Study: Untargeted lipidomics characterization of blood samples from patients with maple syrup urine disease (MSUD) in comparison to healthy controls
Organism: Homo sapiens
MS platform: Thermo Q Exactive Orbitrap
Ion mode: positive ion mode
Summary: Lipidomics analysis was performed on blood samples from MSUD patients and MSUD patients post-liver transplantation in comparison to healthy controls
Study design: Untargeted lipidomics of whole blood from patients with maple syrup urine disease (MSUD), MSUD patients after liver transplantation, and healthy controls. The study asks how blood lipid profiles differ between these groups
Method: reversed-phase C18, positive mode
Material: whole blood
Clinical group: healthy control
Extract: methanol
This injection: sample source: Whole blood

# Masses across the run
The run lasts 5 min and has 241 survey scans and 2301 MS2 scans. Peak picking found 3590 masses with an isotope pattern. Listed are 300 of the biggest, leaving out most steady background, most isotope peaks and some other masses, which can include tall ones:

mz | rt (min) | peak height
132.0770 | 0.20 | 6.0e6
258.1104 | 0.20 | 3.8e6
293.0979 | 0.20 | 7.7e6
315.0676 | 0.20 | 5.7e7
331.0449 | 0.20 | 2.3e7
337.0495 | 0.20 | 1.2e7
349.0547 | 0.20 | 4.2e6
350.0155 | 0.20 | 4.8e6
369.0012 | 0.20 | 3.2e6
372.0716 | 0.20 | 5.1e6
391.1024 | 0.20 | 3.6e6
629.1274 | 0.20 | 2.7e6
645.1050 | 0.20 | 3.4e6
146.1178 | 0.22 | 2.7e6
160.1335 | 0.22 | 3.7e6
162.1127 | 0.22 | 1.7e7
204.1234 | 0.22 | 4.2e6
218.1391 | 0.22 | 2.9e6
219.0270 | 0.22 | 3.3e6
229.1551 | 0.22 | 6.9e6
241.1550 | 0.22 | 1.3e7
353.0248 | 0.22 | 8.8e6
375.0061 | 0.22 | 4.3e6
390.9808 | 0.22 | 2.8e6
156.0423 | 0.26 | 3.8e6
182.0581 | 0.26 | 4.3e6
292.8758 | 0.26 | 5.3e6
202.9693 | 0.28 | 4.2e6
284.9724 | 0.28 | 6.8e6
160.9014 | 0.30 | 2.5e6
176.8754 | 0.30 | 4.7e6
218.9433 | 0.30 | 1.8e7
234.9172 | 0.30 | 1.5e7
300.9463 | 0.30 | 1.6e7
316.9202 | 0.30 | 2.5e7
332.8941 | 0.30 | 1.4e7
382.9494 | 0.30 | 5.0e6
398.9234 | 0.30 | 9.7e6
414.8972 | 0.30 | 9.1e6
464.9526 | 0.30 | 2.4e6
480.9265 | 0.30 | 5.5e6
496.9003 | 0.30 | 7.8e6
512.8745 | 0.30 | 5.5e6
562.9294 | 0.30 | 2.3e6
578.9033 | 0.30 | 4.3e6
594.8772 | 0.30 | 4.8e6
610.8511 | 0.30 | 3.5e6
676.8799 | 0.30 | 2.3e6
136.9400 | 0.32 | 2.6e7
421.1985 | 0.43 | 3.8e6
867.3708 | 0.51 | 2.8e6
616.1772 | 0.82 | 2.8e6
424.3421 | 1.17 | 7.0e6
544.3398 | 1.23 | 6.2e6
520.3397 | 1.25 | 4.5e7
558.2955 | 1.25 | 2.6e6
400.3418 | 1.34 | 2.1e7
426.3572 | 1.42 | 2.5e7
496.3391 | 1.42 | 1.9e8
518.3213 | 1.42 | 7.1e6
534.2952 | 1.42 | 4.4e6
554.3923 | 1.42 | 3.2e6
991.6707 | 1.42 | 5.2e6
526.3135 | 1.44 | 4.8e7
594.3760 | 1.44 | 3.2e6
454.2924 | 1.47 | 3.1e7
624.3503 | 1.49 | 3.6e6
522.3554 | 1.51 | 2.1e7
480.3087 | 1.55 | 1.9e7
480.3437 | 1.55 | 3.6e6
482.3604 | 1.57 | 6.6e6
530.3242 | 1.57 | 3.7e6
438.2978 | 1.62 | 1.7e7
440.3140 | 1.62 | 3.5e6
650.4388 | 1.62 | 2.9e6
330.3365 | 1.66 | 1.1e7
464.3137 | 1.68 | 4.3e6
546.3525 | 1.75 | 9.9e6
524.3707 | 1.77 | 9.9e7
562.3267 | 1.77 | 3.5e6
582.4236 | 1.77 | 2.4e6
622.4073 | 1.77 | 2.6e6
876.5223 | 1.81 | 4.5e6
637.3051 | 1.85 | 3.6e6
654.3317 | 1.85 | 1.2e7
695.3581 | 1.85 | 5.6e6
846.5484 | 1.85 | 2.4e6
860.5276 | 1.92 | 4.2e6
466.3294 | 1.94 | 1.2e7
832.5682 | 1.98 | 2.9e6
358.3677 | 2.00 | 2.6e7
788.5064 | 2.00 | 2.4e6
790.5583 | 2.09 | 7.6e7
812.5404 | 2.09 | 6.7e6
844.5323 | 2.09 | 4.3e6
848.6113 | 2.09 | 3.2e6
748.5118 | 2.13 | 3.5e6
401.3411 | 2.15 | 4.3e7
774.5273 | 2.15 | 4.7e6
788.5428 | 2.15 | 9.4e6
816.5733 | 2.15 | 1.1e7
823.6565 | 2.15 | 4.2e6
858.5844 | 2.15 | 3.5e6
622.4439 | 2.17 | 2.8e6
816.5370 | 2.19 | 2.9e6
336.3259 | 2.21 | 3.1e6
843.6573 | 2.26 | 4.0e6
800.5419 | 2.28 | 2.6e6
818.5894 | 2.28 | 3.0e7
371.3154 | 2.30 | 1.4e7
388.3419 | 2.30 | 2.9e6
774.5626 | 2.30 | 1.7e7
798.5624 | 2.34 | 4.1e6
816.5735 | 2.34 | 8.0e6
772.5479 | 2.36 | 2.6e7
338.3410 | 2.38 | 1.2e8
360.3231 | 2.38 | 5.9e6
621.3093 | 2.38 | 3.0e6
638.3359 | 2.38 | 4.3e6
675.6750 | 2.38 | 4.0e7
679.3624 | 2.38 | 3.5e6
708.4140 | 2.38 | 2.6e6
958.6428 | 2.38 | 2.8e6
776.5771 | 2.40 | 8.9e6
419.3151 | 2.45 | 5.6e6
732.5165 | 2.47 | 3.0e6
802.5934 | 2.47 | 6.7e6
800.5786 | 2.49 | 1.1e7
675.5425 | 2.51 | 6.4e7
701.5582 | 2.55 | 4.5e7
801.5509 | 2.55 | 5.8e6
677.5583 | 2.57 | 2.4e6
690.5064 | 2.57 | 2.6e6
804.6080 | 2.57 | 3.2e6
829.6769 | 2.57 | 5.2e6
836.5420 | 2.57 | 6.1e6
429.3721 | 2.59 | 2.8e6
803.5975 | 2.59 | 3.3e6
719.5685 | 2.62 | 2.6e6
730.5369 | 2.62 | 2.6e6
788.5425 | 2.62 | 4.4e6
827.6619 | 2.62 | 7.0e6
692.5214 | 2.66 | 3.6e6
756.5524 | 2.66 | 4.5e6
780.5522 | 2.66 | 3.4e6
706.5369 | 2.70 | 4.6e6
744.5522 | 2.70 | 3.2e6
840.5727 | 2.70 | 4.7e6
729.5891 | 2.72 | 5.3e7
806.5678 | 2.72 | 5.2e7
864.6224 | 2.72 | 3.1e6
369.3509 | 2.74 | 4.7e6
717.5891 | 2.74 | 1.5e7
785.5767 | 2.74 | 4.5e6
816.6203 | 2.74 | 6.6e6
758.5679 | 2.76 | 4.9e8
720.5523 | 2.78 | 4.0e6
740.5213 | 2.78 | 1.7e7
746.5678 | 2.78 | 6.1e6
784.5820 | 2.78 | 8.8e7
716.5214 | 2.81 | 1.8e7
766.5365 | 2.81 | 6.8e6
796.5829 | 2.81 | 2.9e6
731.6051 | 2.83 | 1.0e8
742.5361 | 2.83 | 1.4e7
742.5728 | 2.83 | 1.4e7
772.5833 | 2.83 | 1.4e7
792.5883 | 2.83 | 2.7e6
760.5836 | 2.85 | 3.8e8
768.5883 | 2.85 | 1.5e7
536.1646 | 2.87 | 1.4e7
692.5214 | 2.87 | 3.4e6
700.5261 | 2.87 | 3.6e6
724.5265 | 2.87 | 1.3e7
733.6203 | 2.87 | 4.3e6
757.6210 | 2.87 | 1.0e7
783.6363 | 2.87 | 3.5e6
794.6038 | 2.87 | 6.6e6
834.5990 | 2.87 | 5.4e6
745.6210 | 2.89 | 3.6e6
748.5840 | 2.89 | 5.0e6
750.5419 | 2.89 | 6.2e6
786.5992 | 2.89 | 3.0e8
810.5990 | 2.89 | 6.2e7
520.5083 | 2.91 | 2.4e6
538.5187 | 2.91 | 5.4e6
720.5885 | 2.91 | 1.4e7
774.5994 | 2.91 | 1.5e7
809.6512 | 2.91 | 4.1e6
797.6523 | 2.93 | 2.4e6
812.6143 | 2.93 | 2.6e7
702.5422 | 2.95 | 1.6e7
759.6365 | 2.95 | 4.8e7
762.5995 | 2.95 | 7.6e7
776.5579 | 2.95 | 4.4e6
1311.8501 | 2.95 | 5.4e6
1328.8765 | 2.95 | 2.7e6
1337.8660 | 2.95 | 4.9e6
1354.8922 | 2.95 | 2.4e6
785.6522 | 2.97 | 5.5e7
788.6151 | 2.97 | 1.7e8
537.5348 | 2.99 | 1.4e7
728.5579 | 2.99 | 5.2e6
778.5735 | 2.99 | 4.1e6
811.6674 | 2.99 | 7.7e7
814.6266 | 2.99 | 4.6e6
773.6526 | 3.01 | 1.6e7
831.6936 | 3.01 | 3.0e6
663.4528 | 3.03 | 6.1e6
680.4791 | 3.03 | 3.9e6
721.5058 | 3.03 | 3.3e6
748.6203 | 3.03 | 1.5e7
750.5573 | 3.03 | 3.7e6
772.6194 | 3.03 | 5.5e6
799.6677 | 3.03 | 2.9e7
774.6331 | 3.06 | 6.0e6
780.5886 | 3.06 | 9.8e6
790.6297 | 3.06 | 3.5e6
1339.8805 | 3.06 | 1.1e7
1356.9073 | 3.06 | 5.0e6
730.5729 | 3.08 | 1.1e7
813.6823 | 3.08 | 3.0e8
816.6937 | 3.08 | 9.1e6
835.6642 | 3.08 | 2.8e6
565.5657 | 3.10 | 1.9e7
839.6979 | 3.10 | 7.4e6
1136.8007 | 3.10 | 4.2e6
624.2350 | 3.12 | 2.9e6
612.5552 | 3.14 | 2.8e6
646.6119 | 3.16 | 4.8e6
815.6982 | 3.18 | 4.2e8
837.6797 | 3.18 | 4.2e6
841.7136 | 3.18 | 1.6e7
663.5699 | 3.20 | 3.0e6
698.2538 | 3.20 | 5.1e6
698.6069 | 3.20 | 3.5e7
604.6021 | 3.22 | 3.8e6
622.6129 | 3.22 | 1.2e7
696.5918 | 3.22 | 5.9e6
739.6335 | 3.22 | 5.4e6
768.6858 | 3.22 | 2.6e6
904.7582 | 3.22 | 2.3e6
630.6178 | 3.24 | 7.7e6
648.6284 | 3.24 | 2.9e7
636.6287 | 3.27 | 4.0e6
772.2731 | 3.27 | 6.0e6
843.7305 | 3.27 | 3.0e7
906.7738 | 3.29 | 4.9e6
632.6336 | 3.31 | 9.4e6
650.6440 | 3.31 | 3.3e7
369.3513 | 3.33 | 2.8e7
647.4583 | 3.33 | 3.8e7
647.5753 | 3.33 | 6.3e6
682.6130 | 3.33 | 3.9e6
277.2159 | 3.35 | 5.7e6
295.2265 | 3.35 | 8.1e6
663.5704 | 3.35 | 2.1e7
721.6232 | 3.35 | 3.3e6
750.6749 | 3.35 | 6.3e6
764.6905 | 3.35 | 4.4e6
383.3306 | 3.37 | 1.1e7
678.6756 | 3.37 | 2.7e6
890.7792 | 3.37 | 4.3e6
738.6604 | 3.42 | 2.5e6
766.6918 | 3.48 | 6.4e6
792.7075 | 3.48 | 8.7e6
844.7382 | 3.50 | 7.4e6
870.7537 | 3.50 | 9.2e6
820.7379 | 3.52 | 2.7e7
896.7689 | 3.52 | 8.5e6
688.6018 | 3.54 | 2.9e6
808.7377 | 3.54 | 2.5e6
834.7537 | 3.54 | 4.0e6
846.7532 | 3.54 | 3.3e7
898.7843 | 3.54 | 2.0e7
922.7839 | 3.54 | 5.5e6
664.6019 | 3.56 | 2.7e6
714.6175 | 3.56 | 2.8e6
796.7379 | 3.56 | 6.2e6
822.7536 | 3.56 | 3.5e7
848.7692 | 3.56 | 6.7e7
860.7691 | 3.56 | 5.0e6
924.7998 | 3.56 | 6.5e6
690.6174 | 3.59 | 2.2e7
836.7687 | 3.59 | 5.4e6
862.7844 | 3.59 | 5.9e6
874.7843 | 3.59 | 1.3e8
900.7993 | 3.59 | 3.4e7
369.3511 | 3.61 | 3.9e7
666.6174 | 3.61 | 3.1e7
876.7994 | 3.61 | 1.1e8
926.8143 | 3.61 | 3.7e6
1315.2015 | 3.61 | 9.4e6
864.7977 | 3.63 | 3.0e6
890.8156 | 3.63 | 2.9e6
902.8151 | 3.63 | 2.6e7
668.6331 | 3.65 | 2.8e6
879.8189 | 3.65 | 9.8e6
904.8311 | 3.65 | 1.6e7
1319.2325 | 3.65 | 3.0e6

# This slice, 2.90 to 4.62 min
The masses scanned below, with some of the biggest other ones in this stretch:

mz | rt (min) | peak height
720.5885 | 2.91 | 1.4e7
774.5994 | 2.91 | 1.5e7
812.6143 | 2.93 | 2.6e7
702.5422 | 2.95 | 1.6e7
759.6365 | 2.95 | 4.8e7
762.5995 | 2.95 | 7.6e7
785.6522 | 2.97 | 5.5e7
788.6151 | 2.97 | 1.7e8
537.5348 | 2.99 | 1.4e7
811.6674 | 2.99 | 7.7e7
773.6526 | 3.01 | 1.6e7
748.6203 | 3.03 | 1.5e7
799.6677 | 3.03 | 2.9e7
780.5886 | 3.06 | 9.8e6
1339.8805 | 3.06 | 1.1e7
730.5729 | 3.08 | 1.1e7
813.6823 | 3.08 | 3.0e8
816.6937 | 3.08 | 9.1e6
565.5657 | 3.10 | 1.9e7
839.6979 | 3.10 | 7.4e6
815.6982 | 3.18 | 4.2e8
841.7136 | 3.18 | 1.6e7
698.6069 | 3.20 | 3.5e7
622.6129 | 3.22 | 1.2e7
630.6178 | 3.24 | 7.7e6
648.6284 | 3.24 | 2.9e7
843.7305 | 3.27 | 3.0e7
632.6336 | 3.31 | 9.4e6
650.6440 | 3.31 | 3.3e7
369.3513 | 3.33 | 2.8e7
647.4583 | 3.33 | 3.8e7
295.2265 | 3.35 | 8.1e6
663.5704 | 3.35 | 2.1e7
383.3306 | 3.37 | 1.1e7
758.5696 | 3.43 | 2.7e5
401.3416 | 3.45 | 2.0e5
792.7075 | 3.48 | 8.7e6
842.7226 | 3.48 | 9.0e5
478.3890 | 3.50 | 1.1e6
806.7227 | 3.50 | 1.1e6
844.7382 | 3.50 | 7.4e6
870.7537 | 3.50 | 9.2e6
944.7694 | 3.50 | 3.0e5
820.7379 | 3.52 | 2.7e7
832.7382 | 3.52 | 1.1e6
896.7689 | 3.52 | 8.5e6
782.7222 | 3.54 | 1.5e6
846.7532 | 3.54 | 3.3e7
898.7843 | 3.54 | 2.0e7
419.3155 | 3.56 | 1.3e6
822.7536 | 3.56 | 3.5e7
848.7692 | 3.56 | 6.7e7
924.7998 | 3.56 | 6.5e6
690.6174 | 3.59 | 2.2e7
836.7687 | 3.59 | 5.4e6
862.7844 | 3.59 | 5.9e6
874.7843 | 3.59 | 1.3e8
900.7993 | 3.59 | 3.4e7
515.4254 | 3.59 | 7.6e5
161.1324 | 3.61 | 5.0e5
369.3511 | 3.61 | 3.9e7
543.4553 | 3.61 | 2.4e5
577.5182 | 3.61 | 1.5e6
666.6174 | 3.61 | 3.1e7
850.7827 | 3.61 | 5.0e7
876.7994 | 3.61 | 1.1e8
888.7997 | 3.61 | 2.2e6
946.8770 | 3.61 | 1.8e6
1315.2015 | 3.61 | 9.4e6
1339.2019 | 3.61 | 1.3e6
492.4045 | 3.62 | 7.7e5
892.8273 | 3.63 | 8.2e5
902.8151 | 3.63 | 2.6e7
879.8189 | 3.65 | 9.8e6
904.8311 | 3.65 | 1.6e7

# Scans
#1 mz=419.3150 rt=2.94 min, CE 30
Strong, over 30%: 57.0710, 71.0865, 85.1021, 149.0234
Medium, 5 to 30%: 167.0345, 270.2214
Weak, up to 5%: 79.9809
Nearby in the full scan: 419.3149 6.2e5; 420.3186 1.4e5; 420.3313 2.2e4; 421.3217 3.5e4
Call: Formula candidates: C26H43O4+, score 0.88. Assuming C26H43O4+: assigned ions: 167.0345 C8H7O4+, 149.0234 C8H5O3+, 85.1021 C6H13+, 71.0865 C5H11+, 57.0710 C4H9+. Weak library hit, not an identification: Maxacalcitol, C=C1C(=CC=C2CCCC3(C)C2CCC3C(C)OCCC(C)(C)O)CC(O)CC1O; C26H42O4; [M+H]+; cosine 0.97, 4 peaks.

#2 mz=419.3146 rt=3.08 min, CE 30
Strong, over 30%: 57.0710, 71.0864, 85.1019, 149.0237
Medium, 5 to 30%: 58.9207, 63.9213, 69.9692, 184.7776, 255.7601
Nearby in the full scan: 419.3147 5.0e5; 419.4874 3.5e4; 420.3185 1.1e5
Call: Formula candidates: C26H43O4+, score 0.89. Assuming C26H43O4+: fragments: 149.0237 C8H5O3+, 85.1019 C6H13+, 71.0864 C5H11+, 57.0710 C4H9+. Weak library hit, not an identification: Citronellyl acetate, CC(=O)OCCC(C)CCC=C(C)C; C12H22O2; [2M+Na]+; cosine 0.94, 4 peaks.

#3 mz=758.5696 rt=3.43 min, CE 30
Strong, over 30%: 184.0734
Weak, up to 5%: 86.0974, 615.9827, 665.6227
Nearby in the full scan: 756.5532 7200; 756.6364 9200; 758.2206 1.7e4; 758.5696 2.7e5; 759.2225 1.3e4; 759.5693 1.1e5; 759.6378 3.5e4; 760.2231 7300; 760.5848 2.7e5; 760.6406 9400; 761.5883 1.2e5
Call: [M+H]+ of PC 34:2, C42H80NO8P. Confidence 0.92.
Peaks: 184.0734 C5H15NO4P+; 86.0974 C5H12N+

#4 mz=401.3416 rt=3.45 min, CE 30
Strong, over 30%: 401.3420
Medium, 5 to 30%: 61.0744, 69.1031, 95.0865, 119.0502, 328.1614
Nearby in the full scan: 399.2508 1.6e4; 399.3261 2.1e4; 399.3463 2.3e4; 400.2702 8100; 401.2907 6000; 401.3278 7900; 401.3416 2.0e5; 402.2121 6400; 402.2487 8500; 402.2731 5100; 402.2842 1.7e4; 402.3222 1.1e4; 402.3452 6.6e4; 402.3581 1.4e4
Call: Composition C27H45O2+; not identified further.

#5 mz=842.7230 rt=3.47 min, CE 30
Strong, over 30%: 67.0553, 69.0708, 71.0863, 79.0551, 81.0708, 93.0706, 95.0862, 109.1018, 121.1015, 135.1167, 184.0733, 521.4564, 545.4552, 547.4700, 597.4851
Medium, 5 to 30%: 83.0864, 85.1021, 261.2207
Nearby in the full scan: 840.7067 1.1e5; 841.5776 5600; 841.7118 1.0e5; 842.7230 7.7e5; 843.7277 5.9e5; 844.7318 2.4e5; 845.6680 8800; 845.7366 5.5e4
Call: Level 3: TG 50:5 | C53H92O6 | [M+NH4]+.
Peaks: 135.1167 C10H15+; 121.1015 C9H13+; 109.1018 C8H13+; 95.0862 C7H11+; 93.0706 C7H9+; 85.1021 C6H13+; 83.0864 C6H11+; 81.0708 C6H9+; 79.0551 C6H7+; 71.0863 C5H11+; 69.0708 C5H9+; 67.0553 C5H7+

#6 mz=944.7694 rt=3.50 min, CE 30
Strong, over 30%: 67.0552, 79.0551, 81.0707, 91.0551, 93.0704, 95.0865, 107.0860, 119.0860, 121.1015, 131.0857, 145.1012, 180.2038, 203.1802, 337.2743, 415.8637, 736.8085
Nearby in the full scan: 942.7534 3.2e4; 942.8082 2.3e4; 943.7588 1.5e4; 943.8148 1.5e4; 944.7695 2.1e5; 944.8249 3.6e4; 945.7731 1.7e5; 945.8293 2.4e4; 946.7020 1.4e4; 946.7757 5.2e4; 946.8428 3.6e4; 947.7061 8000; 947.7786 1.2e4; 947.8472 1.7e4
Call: Likely formula C61H98O6 ([M+NH4]+, ion C61H102NO6+). Confidence 1.00. Likely class: Glycerolipids.
Peaks: 337.2743 C21H37O3+; 203.1802 C15H23+; 145.1012 C11H13+; 131.0857 C10H11+; 121.1015 C9H13+; 119.0860 C9H11+; 107.0860 C8H11+; 95.0865 C7H11+; 93.0704 C7H9+; 91.0551 C7H7+; 81.0707 C6H9+; 79.0551 C6H7+; 67.0552 C5H7+

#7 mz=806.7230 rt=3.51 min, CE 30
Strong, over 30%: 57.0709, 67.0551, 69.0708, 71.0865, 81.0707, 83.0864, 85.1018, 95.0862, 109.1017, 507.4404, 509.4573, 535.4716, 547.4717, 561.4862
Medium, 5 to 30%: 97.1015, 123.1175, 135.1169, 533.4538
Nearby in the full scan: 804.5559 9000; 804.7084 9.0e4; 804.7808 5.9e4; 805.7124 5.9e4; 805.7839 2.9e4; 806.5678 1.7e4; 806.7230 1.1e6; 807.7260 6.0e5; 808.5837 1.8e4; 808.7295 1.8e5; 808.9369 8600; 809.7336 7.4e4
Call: Lipid: TG 47:2 (C50H92O6, [M+NH4]+). Sum composition; the individual chains are not resolved.
Peaks: 509.4573 C32H61O4+; 135.1169 C10H15+; 123.1175 C9H15+; 109.1017 C8H13+; 97.1015 C7H13+; 95.0862 C7H11+; 85.1018 C6H13+; 83.0864 C6H11+; 81.0707 C6H9+; 71.0865 C5H11+; 69.0708 C5H9+; 67.0551 C5H7+; 57.0709 C4H9+

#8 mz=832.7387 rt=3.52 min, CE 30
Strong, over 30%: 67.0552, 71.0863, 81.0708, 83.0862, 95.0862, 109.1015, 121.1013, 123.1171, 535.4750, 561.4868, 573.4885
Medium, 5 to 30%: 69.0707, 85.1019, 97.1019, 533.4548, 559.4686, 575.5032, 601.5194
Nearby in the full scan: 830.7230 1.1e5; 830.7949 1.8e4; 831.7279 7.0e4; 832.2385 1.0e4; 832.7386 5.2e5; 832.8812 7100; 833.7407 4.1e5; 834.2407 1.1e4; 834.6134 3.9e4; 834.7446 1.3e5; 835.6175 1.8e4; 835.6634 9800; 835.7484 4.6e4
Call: Level 3: TG 49:3 | C52H94O6 | [M+NH4]+. Only the total of carbons and double bonds is known.
Peaks: 601.5194 C39H69O4+; 573.4885 C37H65O4+; 535.4750 C34H63O4+; 123.1171 C9H15+; 121.1013 C9H13+; 109.1015 C8H13+; 97.1019 C7H13+; 95.0862 C7H11+; 85.1019 C6H13+; 83.0862 C6H11+; 81.0708 C6H9+; 71.0863 C5H11+; 69.0707 C5H9+; 67.0552 C5H7+

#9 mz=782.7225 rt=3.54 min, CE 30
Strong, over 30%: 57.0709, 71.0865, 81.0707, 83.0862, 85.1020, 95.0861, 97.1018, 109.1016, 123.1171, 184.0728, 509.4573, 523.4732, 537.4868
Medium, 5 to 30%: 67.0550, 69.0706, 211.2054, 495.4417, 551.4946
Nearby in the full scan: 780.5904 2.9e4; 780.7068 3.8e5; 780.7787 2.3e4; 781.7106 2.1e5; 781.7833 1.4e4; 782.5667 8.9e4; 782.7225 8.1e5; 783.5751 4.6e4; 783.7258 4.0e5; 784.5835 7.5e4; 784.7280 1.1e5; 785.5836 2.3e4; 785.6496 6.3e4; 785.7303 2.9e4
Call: triacylglycerol; TG 45:0; C48H92O6; [M+NH4]+. Only the total of carbons and double bonds is known.
Peaks: 523.4732 C33H63O4+; 509.4573 C32H61O4+; 495.4417 C31H59O4+; 123.1171 C9H15+; 109.1016 C8H13+; 97.1018 C7H13+; 95.0861 C7H11+; 85.1020 C6H13+; 83.0862 C6H11+; 81.0707 C6H9+; 71.0865 C5H11+; 69.0706 C5H9+; 67.0550 C5H7+; 57.0709 C4H9+

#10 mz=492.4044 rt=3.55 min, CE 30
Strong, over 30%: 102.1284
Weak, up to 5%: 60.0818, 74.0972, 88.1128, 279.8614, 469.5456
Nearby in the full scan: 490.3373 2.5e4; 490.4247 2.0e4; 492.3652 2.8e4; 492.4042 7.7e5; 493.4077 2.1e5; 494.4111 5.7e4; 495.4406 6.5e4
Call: Tentative composition C30H54NO4+. Confidence 0.65.
Peaks: 102.1284 C6H16N+; 88.1128 C5H14N+; 60.0818 C3H10N+

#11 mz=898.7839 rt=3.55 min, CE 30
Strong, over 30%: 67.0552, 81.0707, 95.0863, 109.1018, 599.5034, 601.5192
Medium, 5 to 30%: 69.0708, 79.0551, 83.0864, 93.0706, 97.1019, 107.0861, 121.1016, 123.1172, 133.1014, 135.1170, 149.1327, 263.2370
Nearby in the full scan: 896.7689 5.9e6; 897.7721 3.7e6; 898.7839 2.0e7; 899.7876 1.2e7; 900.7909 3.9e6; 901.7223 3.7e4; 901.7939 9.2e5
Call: Lipid: TG 54:5 (C57H100O6, [M+NH4]+). Only the total of carbons and double bonds is known.
Peaks: 149.1327 C11H17+; 135.1170 C10H15+; 133.1014 C10H13+; 123.1172 C9H15+; 121.1016 C9H13+; 109.1018 C8H13+; 107.0861 C8H11+; 97.1019 C7H13+; 95.0863 C7H11+; 93.0706 C7H9+; 83.0864 C6H11+; 81.0707 C6H9+; 79.0551 C6H7+; 69.0708 C5H9+; 67.0552 C5H7+

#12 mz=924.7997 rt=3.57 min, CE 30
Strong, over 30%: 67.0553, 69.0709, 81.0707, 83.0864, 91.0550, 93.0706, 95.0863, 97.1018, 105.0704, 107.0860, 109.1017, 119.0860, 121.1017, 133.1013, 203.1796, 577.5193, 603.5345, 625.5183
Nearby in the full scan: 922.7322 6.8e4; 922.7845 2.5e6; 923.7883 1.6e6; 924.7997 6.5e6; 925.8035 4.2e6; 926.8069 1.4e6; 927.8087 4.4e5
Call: Level 3: TG 56:6 | C59H102O6 | [M+NH4]+. Only the total of carbons and double bonds is known.
Peaks: 577.5193 C37H69O4+; 203.1796 C15H23+; 133.1013 C10H13+; 121.1017 C9H13+; 119.0860 C9H11+; 109.1017 C8H13+; 107.0860 C8H11+; 105.0704 C8H9+; 97.1018 C7H13+; 95.0863 C7H11+; 93.0706 C7H9+; 91.0550 C7H7+; 83.0864 C6H11+; 81.0707 C6H9+; 69.0709 C5H9+; 67.0553 C5H7+

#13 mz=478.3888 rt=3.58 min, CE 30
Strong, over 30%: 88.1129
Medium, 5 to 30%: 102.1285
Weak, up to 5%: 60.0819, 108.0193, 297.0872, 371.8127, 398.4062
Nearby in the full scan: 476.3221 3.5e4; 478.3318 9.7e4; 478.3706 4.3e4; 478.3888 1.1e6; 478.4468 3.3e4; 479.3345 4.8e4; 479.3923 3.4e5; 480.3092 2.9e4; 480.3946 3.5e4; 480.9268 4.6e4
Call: Tentative composition C29H52NO4+. Confidence 0.82. Likely class: Steroids and steroid derivatives.
Peaks: 102.1285 C6H16N+; 88.1129 C5H14N+

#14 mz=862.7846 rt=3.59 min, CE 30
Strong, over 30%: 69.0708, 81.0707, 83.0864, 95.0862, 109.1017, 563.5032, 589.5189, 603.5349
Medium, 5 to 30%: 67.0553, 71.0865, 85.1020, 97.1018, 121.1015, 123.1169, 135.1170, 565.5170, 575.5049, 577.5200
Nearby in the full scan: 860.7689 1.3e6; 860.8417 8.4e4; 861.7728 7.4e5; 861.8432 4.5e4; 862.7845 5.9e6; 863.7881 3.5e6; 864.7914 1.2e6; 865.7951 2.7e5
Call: [M+NH4]+ of TG 51:2, C54H100O6 (rule-based lipid annotation). Only the total of carbons and double bonds is known.
Peaks: 577.5200 C37H69O4+; 575.5049 C37H67O4+; 135.1170 C10H15+; 123.1169 C9H15+; 121.1015 C9H13+; 109.1017 C8H13+; 97.1018 C7H13+; 95.0862 C7H11+; 85.1020 C6H13+; 83.0864 C6H11+; 81.0707 C6H9+; 71.0865 C5H11+; 69.0708 C5H9+; 67.0553 C5H7+

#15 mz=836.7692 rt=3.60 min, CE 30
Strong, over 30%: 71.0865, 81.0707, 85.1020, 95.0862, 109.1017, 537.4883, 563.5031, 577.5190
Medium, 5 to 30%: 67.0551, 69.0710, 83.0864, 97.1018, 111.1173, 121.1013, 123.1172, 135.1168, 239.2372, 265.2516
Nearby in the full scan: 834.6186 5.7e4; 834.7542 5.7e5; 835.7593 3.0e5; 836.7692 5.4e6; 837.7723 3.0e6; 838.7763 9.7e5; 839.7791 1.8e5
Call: triacylglycerol; TG 49:1; C52H98O6; [M+NH4]+.
Peaks: 537.4883 C34H65O4+; 239.2372 C16H31O+; 135.1168 C10H15+; 123.1172 C9H15+; 121.1013 C9H13+; 111.1173 C8H15+; 109.1017 C8H13+; 97.1018 C7H13+; 95.0862 C7H11+; 85.1020 C6H13+; 83.0864 C6H11+; 81.0707 C6H9+; 71.0865 C5H11+; 69.0710 C5H9+; 67.0551 C5H7+

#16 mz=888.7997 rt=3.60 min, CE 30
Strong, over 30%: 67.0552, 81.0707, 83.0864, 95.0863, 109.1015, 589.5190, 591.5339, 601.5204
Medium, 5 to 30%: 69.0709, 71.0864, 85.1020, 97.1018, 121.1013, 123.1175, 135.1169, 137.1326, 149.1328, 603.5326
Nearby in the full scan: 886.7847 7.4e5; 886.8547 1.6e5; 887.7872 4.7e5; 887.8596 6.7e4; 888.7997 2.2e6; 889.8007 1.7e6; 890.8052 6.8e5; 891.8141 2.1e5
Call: [M+NH4]+ of TG 53:3, C56H102O6 (rule-based lipid annotation). Only the total of carbons and double bonds is known.
Peaks: 601.5204 C39H69O4+; 149.1328 C11H17+; 137.1326 C10H17+; 135.1169 C10H15+; 123.1175 C9H15+; 121.1013 C9H13+; 109.1015 C8H13+; 97.1018 C7H13+; 95.0863 C7H11+; 85.1020 C6H13+; 83.0864 C6H11+; 81.0707 C6H9+; 71.0864 C5H11+; 69.0709 C5H9+; 67.0552 C5H7+

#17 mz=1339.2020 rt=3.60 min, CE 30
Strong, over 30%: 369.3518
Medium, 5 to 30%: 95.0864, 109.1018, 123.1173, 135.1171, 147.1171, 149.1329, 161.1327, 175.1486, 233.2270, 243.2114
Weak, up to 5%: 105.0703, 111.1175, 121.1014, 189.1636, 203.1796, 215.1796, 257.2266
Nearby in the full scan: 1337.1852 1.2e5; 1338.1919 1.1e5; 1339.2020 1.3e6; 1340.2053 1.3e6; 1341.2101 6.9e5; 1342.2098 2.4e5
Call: Low-mass fragments fit 161.1327 C12H17+, 149.1329 C11H17+, 147.1171 C11H15+, 135.1171 C10H15+, 123.1173 C9H15+, 109.1018 C8H13+, 95.0864 C7H11+. No confident formula. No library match.

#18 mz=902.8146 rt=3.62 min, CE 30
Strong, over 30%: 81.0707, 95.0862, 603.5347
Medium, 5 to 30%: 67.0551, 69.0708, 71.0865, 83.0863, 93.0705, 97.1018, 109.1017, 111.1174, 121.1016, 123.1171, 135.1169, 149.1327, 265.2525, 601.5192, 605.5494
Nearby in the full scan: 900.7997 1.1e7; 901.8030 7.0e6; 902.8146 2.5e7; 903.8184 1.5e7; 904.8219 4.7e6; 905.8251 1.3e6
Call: [M+NH4]+ of TG 54:3, C57H104O6 (rule-based lipid annotation).
Peaks: 149.1327 C11H17+; 135.1169 C10H15+; 123.1171 C9H15+; 121.1016 C9H13+; 111.1174 C8H15+; 109.1017 C8H13+; 97.1018 C7H13+; 95.0862 C7H11+; 93.0705 C7H9+; 83.0863 C6H11+; 81.0707 C6H9+; 71.0865 C5H11+; 69.0708 C5H9+; 67.0551 C5H7+

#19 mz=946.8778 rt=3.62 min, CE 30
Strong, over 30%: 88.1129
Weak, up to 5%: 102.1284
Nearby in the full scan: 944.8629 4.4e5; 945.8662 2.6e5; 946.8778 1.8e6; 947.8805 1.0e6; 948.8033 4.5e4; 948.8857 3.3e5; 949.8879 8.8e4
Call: Composition C60H116NO6+; not identified further. Confidence 0.92. Likely class: Glycerolipids.

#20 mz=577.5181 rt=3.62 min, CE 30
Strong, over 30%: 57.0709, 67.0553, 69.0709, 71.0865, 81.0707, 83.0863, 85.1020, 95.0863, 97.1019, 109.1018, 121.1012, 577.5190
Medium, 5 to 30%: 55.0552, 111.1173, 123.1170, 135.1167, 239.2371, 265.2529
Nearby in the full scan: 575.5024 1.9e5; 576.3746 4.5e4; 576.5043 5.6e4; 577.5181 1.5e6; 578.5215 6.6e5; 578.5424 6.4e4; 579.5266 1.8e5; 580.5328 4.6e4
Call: Comes out with scan 14, whose fragments include this mass, so it may be a piece formed before the scan. From this scan alone: Composition C37H69O4+; not identified further. Confidence 1.00. Likely class: Glycerolipids.
Peaks: 577.5190 C37H69O4+ precursor; 265.2529 C18H33O+; 239.2371 C16H31O+; 135.1167 C10H15+; 123.1170 C9H15+; 121.1012 C9H13+; 111.1173 C8H15+; 109.1018 C8H13+; 97.1019 C7H13+; 95.0863 C7H11+; 85.1020 C6H13+; 83.0863 C6H11+; 81.0707 C6H9+; 71.0865 C5H11+; 69.0709 C5H9+; 67.0553 C5H7+; 57.0709 C4H9+; 55.0552 C4H7+

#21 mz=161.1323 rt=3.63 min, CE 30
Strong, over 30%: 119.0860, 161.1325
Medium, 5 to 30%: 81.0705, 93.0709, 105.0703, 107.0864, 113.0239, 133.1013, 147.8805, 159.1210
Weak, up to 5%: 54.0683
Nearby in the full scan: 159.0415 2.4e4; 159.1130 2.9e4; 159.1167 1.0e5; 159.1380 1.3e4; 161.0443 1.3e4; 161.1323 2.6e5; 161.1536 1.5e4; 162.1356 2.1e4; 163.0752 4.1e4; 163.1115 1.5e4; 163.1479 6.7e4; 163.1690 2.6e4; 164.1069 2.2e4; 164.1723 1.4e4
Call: Composition C12H17+; not identified further. Confidence 1.00.
Peaks: 161.1325 C12H17+ precursor; 133.1013 C10H13+ (loss of C2H4); 119.0860 C9H11+ (loss of C3H6); 107.0864 C8H11+ (loss of C4H6); 105.0703 C8H9+ (loss of C4H8); 93.0709 C7H9+ (loss of C5H8); 81.0705 C6H9+ (loss of C6H8)

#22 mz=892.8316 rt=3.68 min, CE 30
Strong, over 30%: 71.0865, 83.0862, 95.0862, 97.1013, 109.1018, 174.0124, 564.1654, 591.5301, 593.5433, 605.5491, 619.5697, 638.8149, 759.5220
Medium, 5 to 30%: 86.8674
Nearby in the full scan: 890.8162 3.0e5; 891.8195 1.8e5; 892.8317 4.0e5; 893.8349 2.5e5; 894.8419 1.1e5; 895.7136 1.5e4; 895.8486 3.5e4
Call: Composition C56H110NO6+; not identified further. Confidence 1.00. Likely class: Glycerolipids.
Peaks: 619.5697 C40H75O4+; 109.1018 C8H13+; 97.1013 C7H13+; 95.0862 C7H11+; 83.0862 C6H11+; 71.0865 C5H11+

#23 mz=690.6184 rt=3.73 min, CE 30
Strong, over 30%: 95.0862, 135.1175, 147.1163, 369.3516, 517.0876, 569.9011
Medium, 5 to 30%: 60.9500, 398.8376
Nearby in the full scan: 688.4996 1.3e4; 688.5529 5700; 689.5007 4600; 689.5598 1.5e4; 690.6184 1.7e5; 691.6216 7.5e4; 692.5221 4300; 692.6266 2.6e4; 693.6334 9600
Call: CE 20:4, C47H76O2, [M+NH4]+; cholesteryl ester by its class-specific fragments. Double-bond position and branching are not determined.
Peaks: 135.1175 C10H15+; 95.0862 C7H11+

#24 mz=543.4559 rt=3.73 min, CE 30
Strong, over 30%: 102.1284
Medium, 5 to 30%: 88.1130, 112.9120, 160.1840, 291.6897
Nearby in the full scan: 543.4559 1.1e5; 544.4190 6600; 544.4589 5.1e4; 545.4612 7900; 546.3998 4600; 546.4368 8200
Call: Tentative composition C27H63N2O8+. Another ion of the same compound would help confirm this. Confidence 0.85.
Peaks: 102.1284 C6H16N+; 88.1130 C5H14N+

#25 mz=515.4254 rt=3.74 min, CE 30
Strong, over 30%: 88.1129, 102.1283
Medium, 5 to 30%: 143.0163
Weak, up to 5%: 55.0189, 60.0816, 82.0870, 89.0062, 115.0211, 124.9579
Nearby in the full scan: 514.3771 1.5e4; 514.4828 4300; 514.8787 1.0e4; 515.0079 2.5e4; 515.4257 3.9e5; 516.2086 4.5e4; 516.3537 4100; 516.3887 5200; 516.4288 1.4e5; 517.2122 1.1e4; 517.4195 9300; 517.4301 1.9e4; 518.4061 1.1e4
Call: Low-mass fragments fit 102.1283 C6H16N+, 88.1129 C5H14N+. No confident formula. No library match.

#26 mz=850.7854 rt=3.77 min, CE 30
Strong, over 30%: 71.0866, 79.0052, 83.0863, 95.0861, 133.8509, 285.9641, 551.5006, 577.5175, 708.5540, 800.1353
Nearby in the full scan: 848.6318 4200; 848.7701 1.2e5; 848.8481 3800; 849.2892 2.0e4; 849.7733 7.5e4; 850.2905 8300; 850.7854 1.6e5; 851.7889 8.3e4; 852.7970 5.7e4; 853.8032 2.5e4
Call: Composition C53H104NO6+; not identified further.

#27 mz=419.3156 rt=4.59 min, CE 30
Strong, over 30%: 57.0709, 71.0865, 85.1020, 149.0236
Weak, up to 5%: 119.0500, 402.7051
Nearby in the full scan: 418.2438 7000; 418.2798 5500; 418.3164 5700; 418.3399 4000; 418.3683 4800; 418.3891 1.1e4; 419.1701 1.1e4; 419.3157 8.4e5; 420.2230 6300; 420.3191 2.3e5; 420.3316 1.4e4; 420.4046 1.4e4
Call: Ion C26H43O4+; neutral C26H42O4, RDBE 6; structure open.
Peaks: 149.0236 C8H5O3+; 119.0500 C8H7O+; 85.1020 C6H13+; 71.0865 C5H11+; 57.0709 C4H9+

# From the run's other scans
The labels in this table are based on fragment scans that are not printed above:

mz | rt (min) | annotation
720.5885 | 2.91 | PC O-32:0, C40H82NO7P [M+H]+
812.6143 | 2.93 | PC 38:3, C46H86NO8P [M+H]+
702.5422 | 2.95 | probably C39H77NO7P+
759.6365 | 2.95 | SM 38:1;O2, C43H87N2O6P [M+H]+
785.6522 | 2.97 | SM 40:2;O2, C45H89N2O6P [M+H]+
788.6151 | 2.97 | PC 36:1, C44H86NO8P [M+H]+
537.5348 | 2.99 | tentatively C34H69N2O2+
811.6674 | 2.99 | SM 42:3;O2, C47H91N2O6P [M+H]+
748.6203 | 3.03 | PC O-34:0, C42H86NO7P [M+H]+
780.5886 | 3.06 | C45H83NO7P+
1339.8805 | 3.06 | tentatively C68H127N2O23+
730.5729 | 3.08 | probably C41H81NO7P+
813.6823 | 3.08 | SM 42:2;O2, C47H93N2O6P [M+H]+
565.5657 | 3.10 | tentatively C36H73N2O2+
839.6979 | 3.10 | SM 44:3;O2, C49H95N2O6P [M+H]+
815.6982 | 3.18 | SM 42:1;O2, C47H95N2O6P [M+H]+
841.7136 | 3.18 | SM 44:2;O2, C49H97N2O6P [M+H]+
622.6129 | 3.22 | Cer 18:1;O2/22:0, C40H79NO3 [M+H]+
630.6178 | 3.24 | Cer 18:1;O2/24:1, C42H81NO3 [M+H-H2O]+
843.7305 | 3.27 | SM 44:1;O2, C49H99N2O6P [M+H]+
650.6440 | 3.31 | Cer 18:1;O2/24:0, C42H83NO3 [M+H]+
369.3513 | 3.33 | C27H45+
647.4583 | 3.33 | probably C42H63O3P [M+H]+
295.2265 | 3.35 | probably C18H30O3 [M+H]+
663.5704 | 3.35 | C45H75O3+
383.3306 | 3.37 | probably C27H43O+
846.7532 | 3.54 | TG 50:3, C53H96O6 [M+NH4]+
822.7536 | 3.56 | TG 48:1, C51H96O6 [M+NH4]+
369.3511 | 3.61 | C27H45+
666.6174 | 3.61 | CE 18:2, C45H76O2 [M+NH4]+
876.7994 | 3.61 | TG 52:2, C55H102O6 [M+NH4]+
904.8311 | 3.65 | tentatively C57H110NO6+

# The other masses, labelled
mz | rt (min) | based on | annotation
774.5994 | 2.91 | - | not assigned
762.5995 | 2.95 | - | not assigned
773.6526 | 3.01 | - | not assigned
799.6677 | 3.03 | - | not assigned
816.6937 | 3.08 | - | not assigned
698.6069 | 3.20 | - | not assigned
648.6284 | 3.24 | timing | probably [M+H]+ of the molecule that gives 630.6178 (Cer 18:1;O2/24:1)
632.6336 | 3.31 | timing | probably [M+H-H2O]+ of the molecule that gives 650.6440 (Cer 18:1;O2/24:0)
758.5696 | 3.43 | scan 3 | PC 34:2, C42H80NO8P [M+H]+
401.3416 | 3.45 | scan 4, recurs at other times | probably C27H45O2+ (perhaps background, or a peak's tail)
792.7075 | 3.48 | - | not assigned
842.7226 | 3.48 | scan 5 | TG 50:5, C53H92O6 [M+NH4]+
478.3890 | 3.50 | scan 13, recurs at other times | tentatively C29H52NO4+ (perhaps background, or a peak's tail)
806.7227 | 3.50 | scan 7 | TG 47:2, C50H92O6 [M+NH4]+
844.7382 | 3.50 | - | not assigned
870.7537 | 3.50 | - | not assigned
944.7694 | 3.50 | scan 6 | probably C61H98O6 [M+NH4]+
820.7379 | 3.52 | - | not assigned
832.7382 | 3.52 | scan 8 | TG 49:3, C52H94O6 [M+NH4]+
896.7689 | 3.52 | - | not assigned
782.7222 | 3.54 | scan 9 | TG 45:0, C48H92O6 [M+NH4]+
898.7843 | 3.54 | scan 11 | TG 54:5, C57H100O6 [M+NH4]+
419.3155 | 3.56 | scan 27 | C26H43O4+
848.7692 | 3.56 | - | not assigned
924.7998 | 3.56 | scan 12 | TG 56:6, C59H102O6 [M+NH4]+
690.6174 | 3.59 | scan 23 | CE 20:4, C47H76O2 [M+NH4]+
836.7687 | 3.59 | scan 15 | TG 49:1, C52H98O6 [M+NH4]+
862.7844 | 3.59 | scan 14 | TG 51:2, C54H100O6 [M+NH4]+
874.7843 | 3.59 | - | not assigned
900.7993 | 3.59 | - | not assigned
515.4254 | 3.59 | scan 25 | not assigned
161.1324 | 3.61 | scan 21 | C12H17+
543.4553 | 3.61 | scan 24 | tentatively C27H63N2O8+
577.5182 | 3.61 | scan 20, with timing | C37H69O4+, probably an in-source fragment of the molecule that gives 862.7844 (TG 51:2)
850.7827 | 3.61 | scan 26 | probably C53H104NO6+
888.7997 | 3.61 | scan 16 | TG 53:3, C56H102O6 [M+NH4]+
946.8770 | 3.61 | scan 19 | C60H116NO6+
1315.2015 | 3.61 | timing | probably [2M+NH4]+ of the molecule that gives 666.6174 (CE 18:2)
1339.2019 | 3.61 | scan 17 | not assigned
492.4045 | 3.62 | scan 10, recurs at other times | tentatively C30H54NO4+ (perhaps background, or a peak's tail)
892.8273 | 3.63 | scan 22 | C56H110NO6+
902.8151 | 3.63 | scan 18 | TG 54:3, C57H104O6 [M+NH4]+
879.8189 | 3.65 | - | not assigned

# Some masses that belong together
- At 3.24 min, 2 masses probably come from one molecule, Cer 18:1;O2/24:1 (C42H81NO3): 630.6178 [M+H-H2O]+ and 648.6284 [M+H]+.
- At 3.31 min, 2 masses probably come from one molecule, Cer 18:1;O2/24:0 (C42H83NO3): 650.6440 [M+H]+ and 632.6336 [M+H-H2O]+.
- At 3.59 min, 2 masses probably come from one molecule, TG 51:2 (C54H100O6): 862.7844 [M+NH4]+ and 577.5182 fragment.
- At 3.61 min, 2 masses probably come from one molecule, CE 18:2 (C45H76O2): 666.6174 [M+NH4]+ and 1315.2015 [2M+NH4]+.